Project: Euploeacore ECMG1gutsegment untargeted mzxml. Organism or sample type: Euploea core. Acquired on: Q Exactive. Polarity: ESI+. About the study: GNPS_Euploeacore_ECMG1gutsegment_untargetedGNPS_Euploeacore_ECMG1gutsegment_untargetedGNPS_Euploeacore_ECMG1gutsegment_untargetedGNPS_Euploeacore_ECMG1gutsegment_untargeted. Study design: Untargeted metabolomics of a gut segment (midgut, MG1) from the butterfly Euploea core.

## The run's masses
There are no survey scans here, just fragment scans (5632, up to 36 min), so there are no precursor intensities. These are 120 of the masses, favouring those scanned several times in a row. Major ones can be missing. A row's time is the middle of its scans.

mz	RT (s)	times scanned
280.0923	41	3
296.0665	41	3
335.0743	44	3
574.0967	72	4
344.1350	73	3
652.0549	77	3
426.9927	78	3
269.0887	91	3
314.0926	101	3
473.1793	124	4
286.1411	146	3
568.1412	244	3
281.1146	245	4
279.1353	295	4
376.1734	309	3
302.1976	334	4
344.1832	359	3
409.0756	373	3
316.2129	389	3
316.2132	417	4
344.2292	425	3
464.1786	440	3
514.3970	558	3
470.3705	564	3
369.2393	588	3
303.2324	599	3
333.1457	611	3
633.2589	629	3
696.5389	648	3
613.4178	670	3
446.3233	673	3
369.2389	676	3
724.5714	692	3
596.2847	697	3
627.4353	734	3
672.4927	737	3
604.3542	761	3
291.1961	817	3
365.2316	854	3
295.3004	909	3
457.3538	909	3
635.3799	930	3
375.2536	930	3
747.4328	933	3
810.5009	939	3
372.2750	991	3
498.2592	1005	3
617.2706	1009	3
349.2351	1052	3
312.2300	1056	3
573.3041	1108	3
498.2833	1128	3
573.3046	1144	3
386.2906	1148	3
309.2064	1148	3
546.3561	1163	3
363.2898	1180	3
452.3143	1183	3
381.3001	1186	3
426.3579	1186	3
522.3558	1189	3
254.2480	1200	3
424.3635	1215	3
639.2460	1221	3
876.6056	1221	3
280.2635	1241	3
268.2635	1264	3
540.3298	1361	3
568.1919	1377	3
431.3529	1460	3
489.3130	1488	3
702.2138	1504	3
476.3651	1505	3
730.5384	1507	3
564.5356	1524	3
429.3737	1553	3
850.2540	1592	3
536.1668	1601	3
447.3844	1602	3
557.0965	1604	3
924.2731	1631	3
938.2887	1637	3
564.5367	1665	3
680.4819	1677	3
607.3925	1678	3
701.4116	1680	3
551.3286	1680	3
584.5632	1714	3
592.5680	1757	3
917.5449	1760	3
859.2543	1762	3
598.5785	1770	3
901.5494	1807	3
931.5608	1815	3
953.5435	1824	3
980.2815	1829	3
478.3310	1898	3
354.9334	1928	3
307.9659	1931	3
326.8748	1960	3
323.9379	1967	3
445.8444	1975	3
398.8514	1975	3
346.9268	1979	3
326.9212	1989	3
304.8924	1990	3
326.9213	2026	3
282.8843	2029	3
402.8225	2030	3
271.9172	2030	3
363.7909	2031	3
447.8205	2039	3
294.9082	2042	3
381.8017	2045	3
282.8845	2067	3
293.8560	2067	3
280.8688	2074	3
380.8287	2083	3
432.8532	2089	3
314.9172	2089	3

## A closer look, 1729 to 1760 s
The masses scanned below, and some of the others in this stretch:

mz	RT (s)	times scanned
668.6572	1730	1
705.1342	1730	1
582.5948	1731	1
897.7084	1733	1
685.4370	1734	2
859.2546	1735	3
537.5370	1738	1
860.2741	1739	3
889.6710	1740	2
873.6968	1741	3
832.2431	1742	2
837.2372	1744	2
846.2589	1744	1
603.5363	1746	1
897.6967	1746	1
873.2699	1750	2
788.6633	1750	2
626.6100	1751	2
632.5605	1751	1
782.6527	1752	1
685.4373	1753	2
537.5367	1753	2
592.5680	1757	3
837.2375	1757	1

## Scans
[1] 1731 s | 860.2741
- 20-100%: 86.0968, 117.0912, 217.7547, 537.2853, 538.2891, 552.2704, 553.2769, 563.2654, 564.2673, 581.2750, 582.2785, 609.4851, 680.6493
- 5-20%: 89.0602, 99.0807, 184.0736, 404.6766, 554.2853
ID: Small ions: 117.0912 C6H13O2+, 99.0807 C6H11O+, 89.0602 C4H9O2+, 86.0968 C5H12N+.

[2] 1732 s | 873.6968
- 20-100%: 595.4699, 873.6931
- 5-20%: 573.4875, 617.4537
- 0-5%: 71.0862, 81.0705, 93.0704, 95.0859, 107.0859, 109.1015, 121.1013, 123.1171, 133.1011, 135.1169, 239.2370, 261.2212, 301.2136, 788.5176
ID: C55H94NaO6+; most likely C55H94O6 as [M+Na]+. No structure assigned. Class: Glycerolipids.
Peak assignments: m/z 81.0705 C6H9+ | m/z 93.0704 C7H9+ | m/z 95.0859 C7H11+ | m/z 107.0859 C8H11+ | m/z 109.1015 C8H13+ | m/z 121.1013 C9H13+ | m/z 135.1169 C10H15+ | m/z 301.2136 C18H30NaO2+ | m/z 617.4537 C39H62NaO4+ | m/z 873.6931 precursor

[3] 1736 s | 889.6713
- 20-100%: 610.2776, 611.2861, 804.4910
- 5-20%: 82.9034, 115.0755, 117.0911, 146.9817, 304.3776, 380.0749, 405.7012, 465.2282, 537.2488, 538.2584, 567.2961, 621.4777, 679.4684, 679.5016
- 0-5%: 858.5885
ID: Ion formula C55H94KO6+; adduct and structure open. Another ion of the same compound would help confirm this. Some main peaks are unassigned, so the spectrum may be mixed.

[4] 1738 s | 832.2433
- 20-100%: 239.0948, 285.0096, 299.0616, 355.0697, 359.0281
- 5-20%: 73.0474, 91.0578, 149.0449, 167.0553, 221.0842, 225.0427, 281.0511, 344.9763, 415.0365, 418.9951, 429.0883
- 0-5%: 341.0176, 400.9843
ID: Likely siloxane background ion.

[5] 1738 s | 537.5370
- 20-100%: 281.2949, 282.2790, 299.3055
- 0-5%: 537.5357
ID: Likely N-[2-(hexadecanoylamino)ethyl]hexadecanamide, CCCCCCCCCCCCCCCC(=O)NCCNC(=O)CCCCCCCCCCCCCCC or a close isomer (C34H68N2O2, [M+H]+).
Peak assignments: m/z 281.2949 C18H37N2+ | m/z 282.2790 C18H36NO+ | m/z 299.3055 C18H39N2O+ | m/z 537.5357 precursor

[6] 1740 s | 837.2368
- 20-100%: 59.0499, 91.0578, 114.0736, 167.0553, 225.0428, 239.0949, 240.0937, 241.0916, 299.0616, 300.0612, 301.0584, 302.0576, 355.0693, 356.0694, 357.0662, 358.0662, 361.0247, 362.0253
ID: Small ions: 59.0499 C3H7O+.

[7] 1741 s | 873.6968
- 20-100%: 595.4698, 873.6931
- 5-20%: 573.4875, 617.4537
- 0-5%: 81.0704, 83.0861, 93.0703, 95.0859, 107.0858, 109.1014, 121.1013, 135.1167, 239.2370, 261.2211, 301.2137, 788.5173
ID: C55H94NaO6+; most likely C55H94O6 as [M+Na]+. No structure assigned.
Peak assignments: m/z 81.0704 C6H9+ | m/z 93.0703 C7H9+ | m/z 95.0859 C7H11+ | m/z 107.0858 C8H11+ | m/z 109.1014 C8H13+ | m/z 121.1013 C9H13+ | m/z 135.1167 C10H15+ | m/z 301.2137 C18H30NaO2+ | m/z 595.4698 C37H64NaO4+ | m/z 617.4537 C39H62NaO4+ | m/z 873.6931 precursor

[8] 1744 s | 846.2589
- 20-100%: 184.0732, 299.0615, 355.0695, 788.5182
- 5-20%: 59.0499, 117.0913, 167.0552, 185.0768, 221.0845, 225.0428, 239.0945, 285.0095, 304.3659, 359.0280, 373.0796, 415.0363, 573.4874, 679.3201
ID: Small ions: 117.0913 C6H13O2+, 59.0499 C3H7O+.

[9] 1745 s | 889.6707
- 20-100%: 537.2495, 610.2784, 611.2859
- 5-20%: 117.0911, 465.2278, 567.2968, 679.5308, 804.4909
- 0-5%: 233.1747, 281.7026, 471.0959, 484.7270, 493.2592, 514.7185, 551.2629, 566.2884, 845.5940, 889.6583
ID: Ion formula C55H94KO6+; adduct and structure open. Another ion of the same compound would help confirm this. Some main peaks are unassigned, so the spectrum may be mixed.

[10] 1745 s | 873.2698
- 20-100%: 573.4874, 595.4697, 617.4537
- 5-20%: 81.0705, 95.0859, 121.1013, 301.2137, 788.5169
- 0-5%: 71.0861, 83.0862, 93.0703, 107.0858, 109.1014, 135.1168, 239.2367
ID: Small ions: 121.1013 C9H13+, 95.0859 C7H11+, 81.0705 C6H9+.

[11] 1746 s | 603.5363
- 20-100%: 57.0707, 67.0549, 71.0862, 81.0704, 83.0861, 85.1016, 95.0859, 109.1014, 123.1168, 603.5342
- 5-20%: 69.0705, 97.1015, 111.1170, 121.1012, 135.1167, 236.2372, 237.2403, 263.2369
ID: C39H71O4+; most likely C39H72O5 as [M+H-H2O]+. No structure assigned.
Peak assignments: m/z 57.0707 C4H9+ | m/z 67.0549 C5H7+ | m/z 69.0705 C5H9+ | m/z 71.0862 C5H11+ | m/z 81.0704 C6H9+ | m/z 83.0861 C6H11+ | m/z 85.1016 C6H13+ | m/z 95.0859 C7H11+ | m/z 97.1015 C7H13+ | m/z 109.1014 C8H13+ | m/z 111.1170 C8H15+ | m/z 121.1012 C9H13+ | m/z 123.1168 C9H15+ | m/z 135.1167 C10H15+ | m/z 263.2369 C18H31O+ | m/z 603.5342 precursor

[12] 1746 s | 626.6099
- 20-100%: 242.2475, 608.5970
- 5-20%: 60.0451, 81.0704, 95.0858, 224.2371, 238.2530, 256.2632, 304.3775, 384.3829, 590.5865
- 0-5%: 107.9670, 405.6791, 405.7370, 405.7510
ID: Likely the lipid Cer 39:0;O3 (C39H79NO4, [M+H]+).
Peak assignments: m/z 60.0451 C2H6NO+ | m/z 81.0704 C6H9+ | m/z 95.0858 C7H11+ | m/z 224.2371 C15H30N+ | m/z 238.2530 C16H32N+ | m/z 242.2475 C15H32NO+ | m/z 256.2632 C16H34NO+ | m/z 384.3829 C24H50NO2+ | m/z 590.5865 C39H76NO2+ | m/z 608.5970 C39H78NO3+

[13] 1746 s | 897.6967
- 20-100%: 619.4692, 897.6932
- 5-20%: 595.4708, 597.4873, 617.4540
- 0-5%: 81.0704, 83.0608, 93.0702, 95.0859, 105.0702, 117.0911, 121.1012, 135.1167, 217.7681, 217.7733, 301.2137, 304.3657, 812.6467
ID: C57H94NaO6+; most likely C57H94O6 as [M+Na]+. No structure assigned.
Peak assignments: m/z 81.0704 C6H9+ | m/z 93.0702 C7H9+ | m/z 95.0859 C7H11+ | m/z 105.0702 C8H9+ | m/z 117.0911 C6H13O2+ | m/z 121.1012 C9H13+ | m/z 135.1167 C10H15+ | m/z 301.2137 C18H30NaO2+ | m/z 617.4540 C39H62NaO4+ | m/z 619.4692 C39H64NaO4+ | m/z 897.6932 precursor

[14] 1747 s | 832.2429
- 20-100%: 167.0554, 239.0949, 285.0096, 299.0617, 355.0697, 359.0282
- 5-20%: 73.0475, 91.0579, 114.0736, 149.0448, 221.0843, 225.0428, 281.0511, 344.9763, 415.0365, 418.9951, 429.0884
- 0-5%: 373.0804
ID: Likely siloxane background ion.

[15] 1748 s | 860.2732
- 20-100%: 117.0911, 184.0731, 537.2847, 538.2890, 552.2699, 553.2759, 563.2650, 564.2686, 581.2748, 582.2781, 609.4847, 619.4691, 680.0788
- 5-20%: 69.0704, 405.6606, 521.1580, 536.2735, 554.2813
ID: Small ions: 69.0704 C5H9+.

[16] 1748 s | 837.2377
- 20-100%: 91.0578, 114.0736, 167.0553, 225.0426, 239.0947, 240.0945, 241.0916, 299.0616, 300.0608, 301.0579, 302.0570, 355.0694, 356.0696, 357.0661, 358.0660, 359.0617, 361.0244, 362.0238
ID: Not annotated.

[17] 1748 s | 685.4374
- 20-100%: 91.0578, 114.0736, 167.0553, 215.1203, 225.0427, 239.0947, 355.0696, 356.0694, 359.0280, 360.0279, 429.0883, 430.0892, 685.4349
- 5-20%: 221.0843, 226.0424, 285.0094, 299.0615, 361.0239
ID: Ion formula C42H63NaO4P+; adduct and structure open. Another ion of the same compound would help confirm this.

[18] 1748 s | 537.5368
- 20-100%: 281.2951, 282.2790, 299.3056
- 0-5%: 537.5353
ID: Likely N-[2-(hexadecanoylamino)ethyl]hexadecanamide, CCCCCCCCCCCCCCCC(=O)NCCNC(=O)CCCCCCCCCCCCCCC or a close isomer (C34H68N2O2, [M+H]+). Class: Fatty Acyls.
Peak assignments: m/z 281.2951 C18H37N2+ | m/z 282.2790 C18H36NO+ | m/z 299.3056 C18H39N2O+ | m/z 537.5353 precursor

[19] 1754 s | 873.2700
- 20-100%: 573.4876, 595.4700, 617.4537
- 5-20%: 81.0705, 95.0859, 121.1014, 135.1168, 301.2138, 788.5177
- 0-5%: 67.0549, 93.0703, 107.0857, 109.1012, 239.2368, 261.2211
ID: Small ions: 135.1168 C10H15+, 121.1014 C9H13+, 95.0859 C7H11+, 81.0705 C6H9+.

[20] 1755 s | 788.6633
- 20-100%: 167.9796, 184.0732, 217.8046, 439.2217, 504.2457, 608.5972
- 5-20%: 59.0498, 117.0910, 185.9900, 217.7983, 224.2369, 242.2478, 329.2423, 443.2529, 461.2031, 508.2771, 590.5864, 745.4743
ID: Mass differences fit C6H12O6 to 608.5972. Small ions: 59.0498 C3H7O+.

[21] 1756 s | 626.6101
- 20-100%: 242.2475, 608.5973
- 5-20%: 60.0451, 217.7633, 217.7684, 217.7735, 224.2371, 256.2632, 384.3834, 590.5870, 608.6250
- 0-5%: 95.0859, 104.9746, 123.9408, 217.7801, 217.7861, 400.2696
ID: Likely the lipid Cer 39:0;O3 (C39H79NO4, [M+H]+).
Peak assignments: m/z 60.0451 C2H6NO+ | m/z 224.2371 C15H30N+ | m/z 242.2475 C15H32NO+ | m/z 256.2632 C16H34NO+ | m/z 384.3834 C24H50NO2+ | m/z 590.5870 C39H76NO2+ | m/z 608.5973 C39H78NO3+

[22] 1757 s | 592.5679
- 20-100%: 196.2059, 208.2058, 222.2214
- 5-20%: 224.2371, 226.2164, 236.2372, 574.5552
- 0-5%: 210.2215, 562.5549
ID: C38H74NO3+; most likely C38H73NO3 as [M+H]+. No structure assigned.
Peak assignments: m/z 196.2059 C13H26N+ | m/z 208.2058 C14H26N+ | m/z 210.2215 C14H28N+ | m/z 222.2214 C15H28N+ | m/z 224.2371 C15H30N+ | m/z 226.2164 C14H28NO+ | m/z 236.2372 C16H30N+ | m/z 562.5549 C37H72NO2+ | m/z 574.5552 C38H72NO2+

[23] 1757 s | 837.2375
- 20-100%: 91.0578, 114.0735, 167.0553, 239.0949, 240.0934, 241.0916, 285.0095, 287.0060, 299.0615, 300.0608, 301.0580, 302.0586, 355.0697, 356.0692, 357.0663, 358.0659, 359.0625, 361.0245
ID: No annotation.

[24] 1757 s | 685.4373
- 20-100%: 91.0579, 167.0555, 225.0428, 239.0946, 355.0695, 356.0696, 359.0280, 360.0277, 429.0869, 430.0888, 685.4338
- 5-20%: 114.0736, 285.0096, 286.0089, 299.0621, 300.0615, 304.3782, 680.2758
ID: Ion formula C42H63NaO4P+; adduct and structure open. Another ion of the same compound would help confirm this.

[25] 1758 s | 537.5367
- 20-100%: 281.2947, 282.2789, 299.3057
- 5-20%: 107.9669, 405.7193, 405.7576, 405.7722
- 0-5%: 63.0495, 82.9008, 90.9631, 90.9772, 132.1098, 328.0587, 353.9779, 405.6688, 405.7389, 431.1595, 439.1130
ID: [M+H]+ of C34H68N2O2; a weak lead is N-[2-(hexadecanoylamino)ethyl]hexadecanamide, CCCCCCCCCCCCCCCC(=O)NCCNC(=O)CCCCCCCCCCCCCCC or something close to it. Class: Fatty Acyls. This scan alone may not settle the call.
Peak assignments: m/z 281.2947 C18H37N2+ | m/z 282.2789 C18H36NO+ | m/z 299.3057 C18H39N2O+

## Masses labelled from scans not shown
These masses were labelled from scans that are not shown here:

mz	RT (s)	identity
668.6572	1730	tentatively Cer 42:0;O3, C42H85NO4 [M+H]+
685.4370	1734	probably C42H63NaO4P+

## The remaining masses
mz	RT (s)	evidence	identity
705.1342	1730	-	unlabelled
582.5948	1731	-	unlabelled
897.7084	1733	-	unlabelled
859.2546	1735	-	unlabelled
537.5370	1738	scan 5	likely N-[2-(hexadecanoylamino)ethyl]hexadecanamide or an isomer, C34H68N2O2 [M+H]+, usually a lab contaminant
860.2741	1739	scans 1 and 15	unlabelled
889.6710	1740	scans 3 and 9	probably C55H94KO6+ (the spectrum may be mixed)
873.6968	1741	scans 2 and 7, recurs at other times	probably C55H94O6 [M+Na]+ (perhaps background, or a peak's tail)
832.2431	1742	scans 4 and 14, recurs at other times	probably a siloxane background ion (perhaps background, or a peak's tail)
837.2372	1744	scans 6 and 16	unlabelled
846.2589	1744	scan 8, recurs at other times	unlabelled (perhaps background, or a peak's tail)
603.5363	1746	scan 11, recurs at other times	probably C39H72O5 [M+H-H2O]+ (perhaps background, or a peak's tail)
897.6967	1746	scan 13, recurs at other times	probably C57H94O6 [M+Na]+ (perhaps background, or a peak's tail)
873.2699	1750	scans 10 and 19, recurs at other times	unlabelled (perhaps background, or a peak's tail)
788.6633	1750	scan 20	unlabelled
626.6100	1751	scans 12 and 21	likely Cer 39:0;O3, C39H79NO4 [M+H]+
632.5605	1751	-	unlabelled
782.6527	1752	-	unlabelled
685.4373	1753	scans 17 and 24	probably C42H63NaO4P+
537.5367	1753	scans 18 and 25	likely N-[2-(hexadecanoylamino)ethyl]hexadecanamide or an isomer, C34H68N2O2 [M+H]+, usually a lab contaminant
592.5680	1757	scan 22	probably C38H73NO3 [M+H]+
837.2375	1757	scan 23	unlabelled